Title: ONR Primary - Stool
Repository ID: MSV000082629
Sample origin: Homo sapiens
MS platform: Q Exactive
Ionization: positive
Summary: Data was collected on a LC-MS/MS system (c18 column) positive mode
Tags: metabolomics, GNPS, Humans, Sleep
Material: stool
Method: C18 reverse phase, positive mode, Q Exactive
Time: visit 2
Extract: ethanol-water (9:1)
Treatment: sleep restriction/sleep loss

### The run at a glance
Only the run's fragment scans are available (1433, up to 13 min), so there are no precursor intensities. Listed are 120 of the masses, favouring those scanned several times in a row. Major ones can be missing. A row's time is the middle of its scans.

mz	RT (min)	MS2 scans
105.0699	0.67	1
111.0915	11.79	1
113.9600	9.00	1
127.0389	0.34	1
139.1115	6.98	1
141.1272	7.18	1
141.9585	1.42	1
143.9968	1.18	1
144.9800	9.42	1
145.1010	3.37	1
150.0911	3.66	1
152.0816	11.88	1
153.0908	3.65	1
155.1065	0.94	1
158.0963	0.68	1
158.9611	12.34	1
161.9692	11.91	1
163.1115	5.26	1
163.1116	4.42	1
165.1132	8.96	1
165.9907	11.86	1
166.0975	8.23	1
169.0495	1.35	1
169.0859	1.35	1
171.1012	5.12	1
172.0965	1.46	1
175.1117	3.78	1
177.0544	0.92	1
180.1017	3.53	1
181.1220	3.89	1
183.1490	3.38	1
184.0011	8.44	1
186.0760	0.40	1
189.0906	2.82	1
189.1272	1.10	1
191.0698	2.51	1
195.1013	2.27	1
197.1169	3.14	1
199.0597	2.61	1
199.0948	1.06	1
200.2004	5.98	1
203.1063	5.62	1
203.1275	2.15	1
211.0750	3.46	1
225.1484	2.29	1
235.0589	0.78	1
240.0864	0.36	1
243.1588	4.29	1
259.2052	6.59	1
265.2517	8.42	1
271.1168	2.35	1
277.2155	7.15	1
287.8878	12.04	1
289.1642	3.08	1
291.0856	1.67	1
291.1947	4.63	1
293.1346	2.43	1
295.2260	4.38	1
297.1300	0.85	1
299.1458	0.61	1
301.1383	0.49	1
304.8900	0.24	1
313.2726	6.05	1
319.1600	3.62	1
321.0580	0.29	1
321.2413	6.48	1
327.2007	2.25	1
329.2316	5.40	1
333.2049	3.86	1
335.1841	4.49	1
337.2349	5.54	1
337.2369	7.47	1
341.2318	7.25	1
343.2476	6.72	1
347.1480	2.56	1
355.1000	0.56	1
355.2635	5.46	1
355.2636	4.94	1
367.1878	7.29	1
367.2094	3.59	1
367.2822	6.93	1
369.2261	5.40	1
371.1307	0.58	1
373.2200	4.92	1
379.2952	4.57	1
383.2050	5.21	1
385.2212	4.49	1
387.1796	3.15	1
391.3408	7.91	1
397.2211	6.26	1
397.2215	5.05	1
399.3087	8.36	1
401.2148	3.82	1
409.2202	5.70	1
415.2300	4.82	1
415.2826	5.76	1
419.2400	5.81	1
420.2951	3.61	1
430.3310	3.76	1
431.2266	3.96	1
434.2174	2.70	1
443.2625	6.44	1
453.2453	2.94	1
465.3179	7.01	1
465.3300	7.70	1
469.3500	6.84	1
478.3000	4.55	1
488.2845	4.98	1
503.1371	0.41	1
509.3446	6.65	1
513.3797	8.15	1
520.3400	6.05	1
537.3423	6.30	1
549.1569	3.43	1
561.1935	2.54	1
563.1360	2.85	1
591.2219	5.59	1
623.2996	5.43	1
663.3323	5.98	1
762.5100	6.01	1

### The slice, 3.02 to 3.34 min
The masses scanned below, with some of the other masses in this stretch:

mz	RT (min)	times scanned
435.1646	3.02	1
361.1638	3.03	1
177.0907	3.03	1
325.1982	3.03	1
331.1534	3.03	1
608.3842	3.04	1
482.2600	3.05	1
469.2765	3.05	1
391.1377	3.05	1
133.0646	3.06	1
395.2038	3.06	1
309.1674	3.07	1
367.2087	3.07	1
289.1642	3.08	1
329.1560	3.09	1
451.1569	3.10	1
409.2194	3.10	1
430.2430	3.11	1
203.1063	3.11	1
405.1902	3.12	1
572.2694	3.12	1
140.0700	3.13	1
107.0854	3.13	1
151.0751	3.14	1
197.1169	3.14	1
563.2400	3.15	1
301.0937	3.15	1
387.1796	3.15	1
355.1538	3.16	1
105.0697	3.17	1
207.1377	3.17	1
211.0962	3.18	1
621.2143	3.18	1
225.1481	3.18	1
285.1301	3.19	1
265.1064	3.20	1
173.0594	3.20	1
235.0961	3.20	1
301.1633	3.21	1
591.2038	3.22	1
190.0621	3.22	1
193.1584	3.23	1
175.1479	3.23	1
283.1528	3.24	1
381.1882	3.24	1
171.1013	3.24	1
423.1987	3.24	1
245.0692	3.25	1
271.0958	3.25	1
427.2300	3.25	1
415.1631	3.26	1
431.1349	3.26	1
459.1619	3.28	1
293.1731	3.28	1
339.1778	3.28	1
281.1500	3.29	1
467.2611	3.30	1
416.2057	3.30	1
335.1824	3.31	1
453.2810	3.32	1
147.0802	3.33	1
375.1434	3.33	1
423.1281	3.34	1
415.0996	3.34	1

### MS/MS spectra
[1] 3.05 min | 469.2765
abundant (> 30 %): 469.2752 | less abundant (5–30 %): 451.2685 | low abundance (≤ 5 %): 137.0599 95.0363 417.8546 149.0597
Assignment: Ion formula probably C21H37N6O6+. (p = 0.79).
Annotated peaks: 95.0363 C5H5NO+•; 137.0599 C8H9O2+; 149.0597 C9H9O2+; 469.2752 C21H37N6O6+ precursor

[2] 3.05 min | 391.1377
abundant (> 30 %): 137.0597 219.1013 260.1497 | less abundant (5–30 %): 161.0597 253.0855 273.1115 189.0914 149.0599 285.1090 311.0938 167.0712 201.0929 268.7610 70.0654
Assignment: Ion C20H23O8+, likely [M+H]+ of C20H22O8; structure open. (p = 0.74).
Annotated peaks: 137.0597 C8H9O2+; 149.0599 C9H9O2+; 161.0597 C10H9O2+; 189.0914 C12H13O2+; 219.1013 C13H15O3+; 253.0855 C16H13O3+; 273.1115 C16H17O4+

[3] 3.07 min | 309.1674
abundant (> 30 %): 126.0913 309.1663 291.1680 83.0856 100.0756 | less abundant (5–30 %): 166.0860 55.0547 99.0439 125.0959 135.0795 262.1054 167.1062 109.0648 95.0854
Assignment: By mass alone: 126.0913 C7H12NO+, 125.0959 C8H13O+, 109.0648 C7H9O+, 100.0756 C5H10NO+, 99.0439 C5H7O2+, 95.0854 C7H11+, 83.0856 C6H11+, 55.0547 C4H7+.

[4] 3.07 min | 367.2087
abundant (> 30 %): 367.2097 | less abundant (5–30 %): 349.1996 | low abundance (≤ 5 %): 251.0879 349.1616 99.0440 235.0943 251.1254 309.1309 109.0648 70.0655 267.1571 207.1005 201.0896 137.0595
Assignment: Neutral losses: H2O to 349.1996. By mass alone: 109.0648 C7H9O+, 99.0440 C5H7O2+, 70.0655 C4H8N+.

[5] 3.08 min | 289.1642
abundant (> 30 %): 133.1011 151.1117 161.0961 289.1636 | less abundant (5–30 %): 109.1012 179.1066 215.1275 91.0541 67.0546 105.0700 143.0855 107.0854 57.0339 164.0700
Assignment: A weak lead: MG 11:2;O2, C14H24O6, [M+H]+. (p = 0.56).
Annotated peaks: 57.0339 C3H5O+; 67.0546 C5H7+; 91.0541 C7H7+; 105.0700 C8H9+; 107.0854 C8H11+; 109.1012 C8H13+; 133.1011 C10H13+; 143.0855 C11H11+; 151.1117 C10H15O+; 161.0961 C11H13O+; 179.1066 C11H15O2+; 215.1275 C11H19O4+; 289.1636 C14H25O6+ precursor

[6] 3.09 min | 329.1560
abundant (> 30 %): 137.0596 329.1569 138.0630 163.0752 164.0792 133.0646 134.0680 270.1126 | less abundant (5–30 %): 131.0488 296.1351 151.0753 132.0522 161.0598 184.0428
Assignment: No confident match or formula.

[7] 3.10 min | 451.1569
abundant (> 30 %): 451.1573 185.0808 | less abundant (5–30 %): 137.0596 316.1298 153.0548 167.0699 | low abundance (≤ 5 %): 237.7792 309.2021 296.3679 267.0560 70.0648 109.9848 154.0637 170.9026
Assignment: By mass alone: 153.0548 C8H9O3+, 70.0648 C4H8N+.

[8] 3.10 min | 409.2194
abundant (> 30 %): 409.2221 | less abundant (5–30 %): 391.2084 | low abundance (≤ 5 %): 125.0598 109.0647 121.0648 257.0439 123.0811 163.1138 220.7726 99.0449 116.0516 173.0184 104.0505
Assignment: Neutral losses: H2O to 391.2084. By mass alone: 125.0598 C7H9O2+, 121.0648 C8H9O+, 109.0647 C7H9O+.

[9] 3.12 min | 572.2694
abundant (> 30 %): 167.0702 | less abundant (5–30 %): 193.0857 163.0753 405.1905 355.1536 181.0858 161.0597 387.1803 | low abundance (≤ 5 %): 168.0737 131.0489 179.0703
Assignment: Tentatively Ssioriside, COc1cc(CC(CO)C(COC2OCC(O)C(O)C2O)Cc2cc(OC)c(O)c(OC)c2)cc(OC)c1O or a related isomer (C27H38O12, [M+NH4]+). (p = 0.69). Class: Lignan glycosides.
Annotated peaks: 131.0489 C9H7O+; 161.0597 C10H9O2+; 163.0753 C10H11O2+; 167.0702 C9H11O3+; 179.0703 C10H11O3+; 181.0858 C10H13O3+; 193.0857 C11H13O3+; 405.1905 C22H29O7+

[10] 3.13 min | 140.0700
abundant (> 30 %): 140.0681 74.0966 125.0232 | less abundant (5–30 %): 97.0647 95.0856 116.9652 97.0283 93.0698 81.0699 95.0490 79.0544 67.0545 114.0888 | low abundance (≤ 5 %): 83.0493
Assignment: Neutral losses: HNCO to 97.0647, CH3NO to 95.0490. By mass alone: 97.0647 C6H9O+, 97.0283 C5H5O2+, 95.0490 C6H7O+, 93.0698 C7H9+, 83.0493 C5H7O+, 81.0699 C6H9+, 79.0544 C6H7+, 74.0966 C4H12N+, 67.0545 C5H7+.

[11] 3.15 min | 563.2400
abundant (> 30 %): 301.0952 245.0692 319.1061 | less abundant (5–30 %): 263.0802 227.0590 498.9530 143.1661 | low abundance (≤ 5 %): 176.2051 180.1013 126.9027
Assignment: Unknown.

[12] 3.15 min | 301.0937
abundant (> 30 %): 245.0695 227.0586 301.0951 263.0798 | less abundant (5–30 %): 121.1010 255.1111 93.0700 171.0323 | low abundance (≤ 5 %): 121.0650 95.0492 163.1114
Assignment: By mass alone: 121.1010 C9H13+, 93.0700 C7H9+.

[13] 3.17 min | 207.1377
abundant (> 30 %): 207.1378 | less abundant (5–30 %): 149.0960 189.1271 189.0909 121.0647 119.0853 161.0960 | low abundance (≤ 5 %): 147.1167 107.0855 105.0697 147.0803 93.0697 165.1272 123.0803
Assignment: Ion C13H19O2+, likely [M+H]+ of C13H18O2; structure open. (p = 0.78).
Chance of each structure for C13H18O2 [M+H]+: 4-Oxo-b-ionone, CC(=O)C=CC1=C(C)C(=O)CCC1(C)C (0.07); CC1=CCC2(O1)C(C)=CC(=O)CC2(C)C (0.06); 3,5,5-trimethyl-4-[(E)-3-oxobut-1-enyl]cyclohex-3-en-1-one, CC(=O)C=CC1=C(C)CC(=O)CC1(C)C (0.05); something else (0.82)
Annotated peaks: 93.0697 C7H9+; 105.0697 C8H9+; 107.0855 C8H11+; 119.0853 C9H11+; 121.0647 C8H9O+; 123.0803 C8H11O+; 147.0803 C10H11O+; 147.1167 C11H15+; 149.0960 C10H13O+; 161.0960 C11H13O+; 165.1272 C11H17O+; 189.1271 C13H17O+; 207.1378 C13H19O2+ precursor

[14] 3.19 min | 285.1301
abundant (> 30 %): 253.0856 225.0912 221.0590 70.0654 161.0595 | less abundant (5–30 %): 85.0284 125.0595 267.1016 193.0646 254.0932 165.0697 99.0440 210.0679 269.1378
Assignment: By mass alone: 99.0440 C5H7O2+, 85.0284 C4H5O2+, 70.0654 C4H8N+.

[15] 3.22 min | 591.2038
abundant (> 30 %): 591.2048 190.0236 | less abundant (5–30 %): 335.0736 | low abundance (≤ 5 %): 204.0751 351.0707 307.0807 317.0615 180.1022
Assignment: Ion formula probably C27H36NaO13+. (p = 0.76).
Annotated peaks: 190.0236 C8H7NaO4+•; 307.0807 C15H15O7+; 335.0736 C14H16NaO8+; 351.0707 C16H15O9+; 591.2048 C27H36NaO13+ precursor

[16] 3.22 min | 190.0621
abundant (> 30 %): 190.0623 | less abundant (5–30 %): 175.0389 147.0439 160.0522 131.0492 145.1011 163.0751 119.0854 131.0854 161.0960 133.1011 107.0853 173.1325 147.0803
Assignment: Probably not a sample metabolite as such: calcium adduct ion, CaC5H14N2O3+. (p = 0.51)

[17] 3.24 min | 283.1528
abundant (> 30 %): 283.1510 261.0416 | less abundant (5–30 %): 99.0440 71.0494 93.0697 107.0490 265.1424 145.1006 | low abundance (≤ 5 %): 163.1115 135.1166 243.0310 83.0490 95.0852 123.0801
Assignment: Neutral losses: H2O to 265.1424. By mass alone: 163.1115 C11H15O+, 145.1006 C11H13+, 135.1166 C10H15+, 123.0801 C8H11O+, 107.0490 C7H7O+, 99.0440 C5H7O2+, 95.0852 C7H11+, 93.0697 C7H9+, 83.0490 C5H7O+, 71.0494 C4H7O+.

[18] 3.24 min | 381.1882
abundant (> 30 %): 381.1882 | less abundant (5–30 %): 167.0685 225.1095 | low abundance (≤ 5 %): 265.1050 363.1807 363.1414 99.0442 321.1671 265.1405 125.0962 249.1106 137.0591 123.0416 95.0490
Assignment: Neutral losses: C2H4O2 to 321.1671. By mass alone: 125.0962 C8H13O+, 99.0442 C5H7O2+, 95.0490 C6H7O+.

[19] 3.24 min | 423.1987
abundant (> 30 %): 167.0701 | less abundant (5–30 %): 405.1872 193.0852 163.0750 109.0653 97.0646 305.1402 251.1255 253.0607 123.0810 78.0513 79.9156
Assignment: Tentative formulas, best first: C20H32NaO8+ 0.73. Top candidate: [M+Na]+ of C20H32O8. If C20H32NaO8+: assigned product ions: 405.1872 C20H30NaO7+, 251.1255 C12H20NaO4+, 193.0852 C11H13O3+, 167.0701 C9H11O3+, 163.0750 C10H11O2+, 123.0810 C8H11O+, 109.0653 C7H9O+, 97.0646 C6H9O+.

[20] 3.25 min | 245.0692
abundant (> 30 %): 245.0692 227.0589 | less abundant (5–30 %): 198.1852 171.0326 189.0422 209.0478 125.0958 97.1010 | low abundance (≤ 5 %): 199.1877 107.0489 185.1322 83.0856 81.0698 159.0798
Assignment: Neutral losses: H2O to 227.0589, 2 H2O to 209.0478. By mass alone: 125.0958 C8H13O+, 107.0489 C7H7O+, 97.1010 C7H13+, 83.0856 C6H11+, 81.0698 C6H9+.

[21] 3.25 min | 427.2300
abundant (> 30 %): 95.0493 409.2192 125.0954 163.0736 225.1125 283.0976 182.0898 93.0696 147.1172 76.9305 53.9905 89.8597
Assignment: Ion formula probably C20H36NaO8+. This ion alone may not settle the call. (p = 0.54).
Annotated peaks: 93.0696 C7H9+; 95.0493 C6H7O+; 125.0954 C8H13O+; 147.1172 C11H15+; 163.0736 C8H12NaO2+; 225.1125 C12H17O4+; 409.2192 C20H34NaO7+

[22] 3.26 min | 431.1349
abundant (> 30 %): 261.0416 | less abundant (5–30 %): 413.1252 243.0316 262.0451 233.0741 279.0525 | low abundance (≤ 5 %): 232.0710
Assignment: Ion formula probably C22H23O9+. A better scan would help confirm this.

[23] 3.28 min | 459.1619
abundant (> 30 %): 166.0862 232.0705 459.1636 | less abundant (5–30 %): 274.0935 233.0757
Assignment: Ion formula C22H28NaO9+; adduct and structure open. A better scan would help confirm this.

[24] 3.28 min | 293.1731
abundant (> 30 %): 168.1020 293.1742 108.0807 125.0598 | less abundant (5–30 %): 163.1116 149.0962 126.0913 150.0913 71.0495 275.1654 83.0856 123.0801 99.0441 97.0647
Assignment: Ion formula C17H25O4+; adduct and structure open. A better scan would help confirm this. (p = 0.92).
Annotated peaks: 71.0495 C4H7O+; 83.0856 C6H11+; 97.0647 C6H9O+; 99.0441 C5H7O2+; 123.0801 C8H11O+; 125.0598 C7H9O2+; 149.0962 C10H13O+; 163.1116 C11H15O+; 293.1742 C17H25O4+ precursor

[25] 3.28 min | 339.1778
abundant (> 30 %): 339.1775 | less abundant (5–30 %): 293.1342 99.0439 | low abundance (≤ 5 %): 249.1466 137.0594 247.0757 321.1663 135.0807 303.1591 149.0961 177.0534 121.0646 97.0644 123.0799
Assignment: Ion formula probably C16H28NaO6+. (p = 0.59).
Annotated peaks: 97.0644 C6H9O+; 99.0439 C5H7O2+; 121.0646 C8H9O+; 123.0799 C8H11O+; 135.0807 C9H11O+; 137.0594 C8H9O2+; 149.0961 C10H13O+; 249.1466 C13H22NaO3+; 321.1663 C16H26NaO5+; 339.1775 C16H28NaO6+ precursor

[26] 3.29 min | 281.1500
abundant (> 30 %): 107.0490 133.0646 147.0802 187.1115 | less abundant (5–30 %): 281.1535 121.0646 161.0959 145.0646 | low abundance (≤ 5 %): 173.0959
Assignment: Tentative formulas, best first: C14H21N2O4+ 0.13. By mass alone: 121.0646 C8H9O+, 107.0490 C7H7O+.

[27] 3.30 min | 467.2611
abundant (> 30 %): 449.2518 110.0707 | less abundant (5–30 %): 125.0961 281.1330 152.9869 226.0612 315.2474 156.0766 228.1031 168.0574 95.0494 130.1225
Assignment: Ion formula probably C23H40NaO8+. A better scan would help confirm this. (p = 0.77).
Annotated peaks: 95.0494 C6H7O+; 125.0961 C8H13O+; 168.0574 C12H8O+•; 449.2518 C23H38NaO7+

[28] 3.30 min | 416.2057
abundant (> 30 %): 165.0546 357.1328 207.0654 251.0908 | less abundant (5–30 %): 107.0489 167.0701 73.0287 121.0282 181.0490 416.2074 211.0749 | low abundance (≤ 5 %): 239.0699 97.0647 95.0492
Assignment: Ion formula probably C23H30NO6+. (p = 0.55).
Annotated peaks: 73.0287 C3H5O2+; 95.0492 C6H7O+; 97.0647 C6H9O+; 107.0489 C7H7O+; 121.0282 C7H5O2+; 165.0546 C9H9O3+; 167.0701 C9H11O3+; 181.0490 C9H9O4+; 207.0654 C11H11O4+; 211.0749 C14H11O2+; 239.0699 C15H11O3+; 251.0908 C13H15O5+; 357.1328 C20H21O6+; 416.2074 C23H30NO6+ precursor

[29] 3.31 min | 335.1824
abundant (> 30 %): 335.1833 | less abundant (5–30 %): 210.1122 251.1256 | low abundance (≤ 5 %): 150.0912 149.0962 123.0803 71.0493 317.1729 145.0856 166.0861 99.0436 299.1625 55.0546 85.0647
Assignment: Ion C17H28NaO5+, likely [M+Na]+ of C17H28O5; structure open. (p = 0.71).
Annotated peaks: 55.0546 C4H7+; 71.0493 C4H7O+; 85.0647 C5H9O+; 99.0436 C5H7O2+; 123.0803 C8H11O+; 145.0856 C7H13O3+; 149.0962 C10H13O+; 251.1256 C12H20NaO4+; 317.1729 C17H26NaO4+; 335.1833 C17H28NaO5+ precursor

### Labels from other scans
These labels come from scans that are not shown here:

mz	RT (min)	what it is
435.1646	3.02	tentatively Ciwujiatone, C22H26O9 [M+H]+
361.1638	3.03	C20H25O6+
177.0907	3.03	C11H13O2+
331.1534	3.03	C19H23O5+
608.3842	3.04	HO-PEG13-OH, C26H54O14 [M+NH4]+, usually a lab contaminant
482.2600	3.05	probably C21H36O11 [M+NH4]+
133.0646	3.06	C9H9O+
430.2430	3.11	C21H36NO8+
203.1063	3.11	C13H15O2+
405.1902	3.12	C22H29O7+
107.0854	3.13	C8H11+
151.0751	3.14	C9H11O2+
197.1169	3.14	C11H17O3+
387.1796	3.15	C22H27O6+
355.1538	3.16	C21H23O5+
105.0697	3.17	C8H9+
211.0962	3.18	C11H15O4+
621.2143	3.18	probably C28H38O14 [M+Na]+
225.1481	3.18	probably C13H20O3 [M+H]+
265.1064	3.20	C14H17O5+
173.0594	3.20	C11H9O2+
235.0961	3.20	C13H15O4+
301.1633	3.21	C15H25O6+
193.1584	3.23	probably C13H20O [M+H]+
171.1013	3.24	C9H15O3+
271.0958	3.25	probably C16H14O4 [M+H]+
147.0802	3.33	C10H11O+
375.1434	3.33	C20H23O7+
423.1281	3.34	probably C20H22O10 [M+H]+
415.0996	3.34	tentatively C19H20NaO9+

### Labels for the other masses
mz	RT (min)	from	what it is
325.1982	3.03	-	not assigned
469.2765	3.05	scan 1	tentatively C21H37N6O6+
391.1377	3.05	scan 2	probably C20H22O8 [M+H]+
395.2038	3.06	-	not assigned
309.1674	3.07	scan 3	not assigned
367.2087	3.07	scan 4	not assigned
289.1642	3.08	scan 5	tentatively MG 11:2;O2, C14H24O6 [M+H]+
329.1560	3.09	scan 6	not assigned
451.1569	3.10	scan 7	not assigned
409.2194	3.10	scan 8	not assigned
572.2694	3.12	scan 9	tentatively Ssioriside or an isomer, C27H38O12 [M+NH4]+
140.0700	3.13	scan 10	not assigned
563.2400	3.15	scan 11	not assigned
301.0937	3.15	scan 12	not assigned
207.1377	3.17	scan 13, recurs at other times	probably C13H18O2 [M+H]+ (perhaps background, or a peak's tail)
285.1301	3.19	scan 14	not assigned
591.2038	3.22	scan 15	tentatively C27H36NaO13+
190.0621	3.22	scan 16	probably a calcium adduct ion
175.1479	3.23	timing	probably [M+H-H2O]+ of the molecule that gives 193.1584 (C13H20O)
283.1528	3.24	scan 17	not assigned
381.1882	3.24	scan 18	not assigned
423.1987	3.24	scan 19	not assigned
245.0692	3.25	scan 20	not assigned
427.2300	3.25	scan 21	tentatively C20H36NaO8+
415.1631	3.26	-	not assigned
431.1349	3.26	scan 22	tentatively C22H23O9+
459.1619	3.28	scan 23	probably C22H28NaO9+
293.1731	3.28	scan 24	probably C17H25O4+
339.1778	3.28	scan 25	tentatively C16H28NaO6+
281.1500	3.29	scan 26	not assigned
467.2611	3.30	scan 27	tentatively C23H40NaO8+
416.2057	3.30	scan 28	tentatively C23H30NO6+
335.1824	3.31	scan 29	probably C17H28O5 [M+Na]+
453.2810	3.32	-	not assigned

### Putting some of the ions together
- At 3.23 min, 2 masses probably come from one molecule, C13H20O: 193.1584 [M+H]+ and 175.1479 [M+H-H2O]+.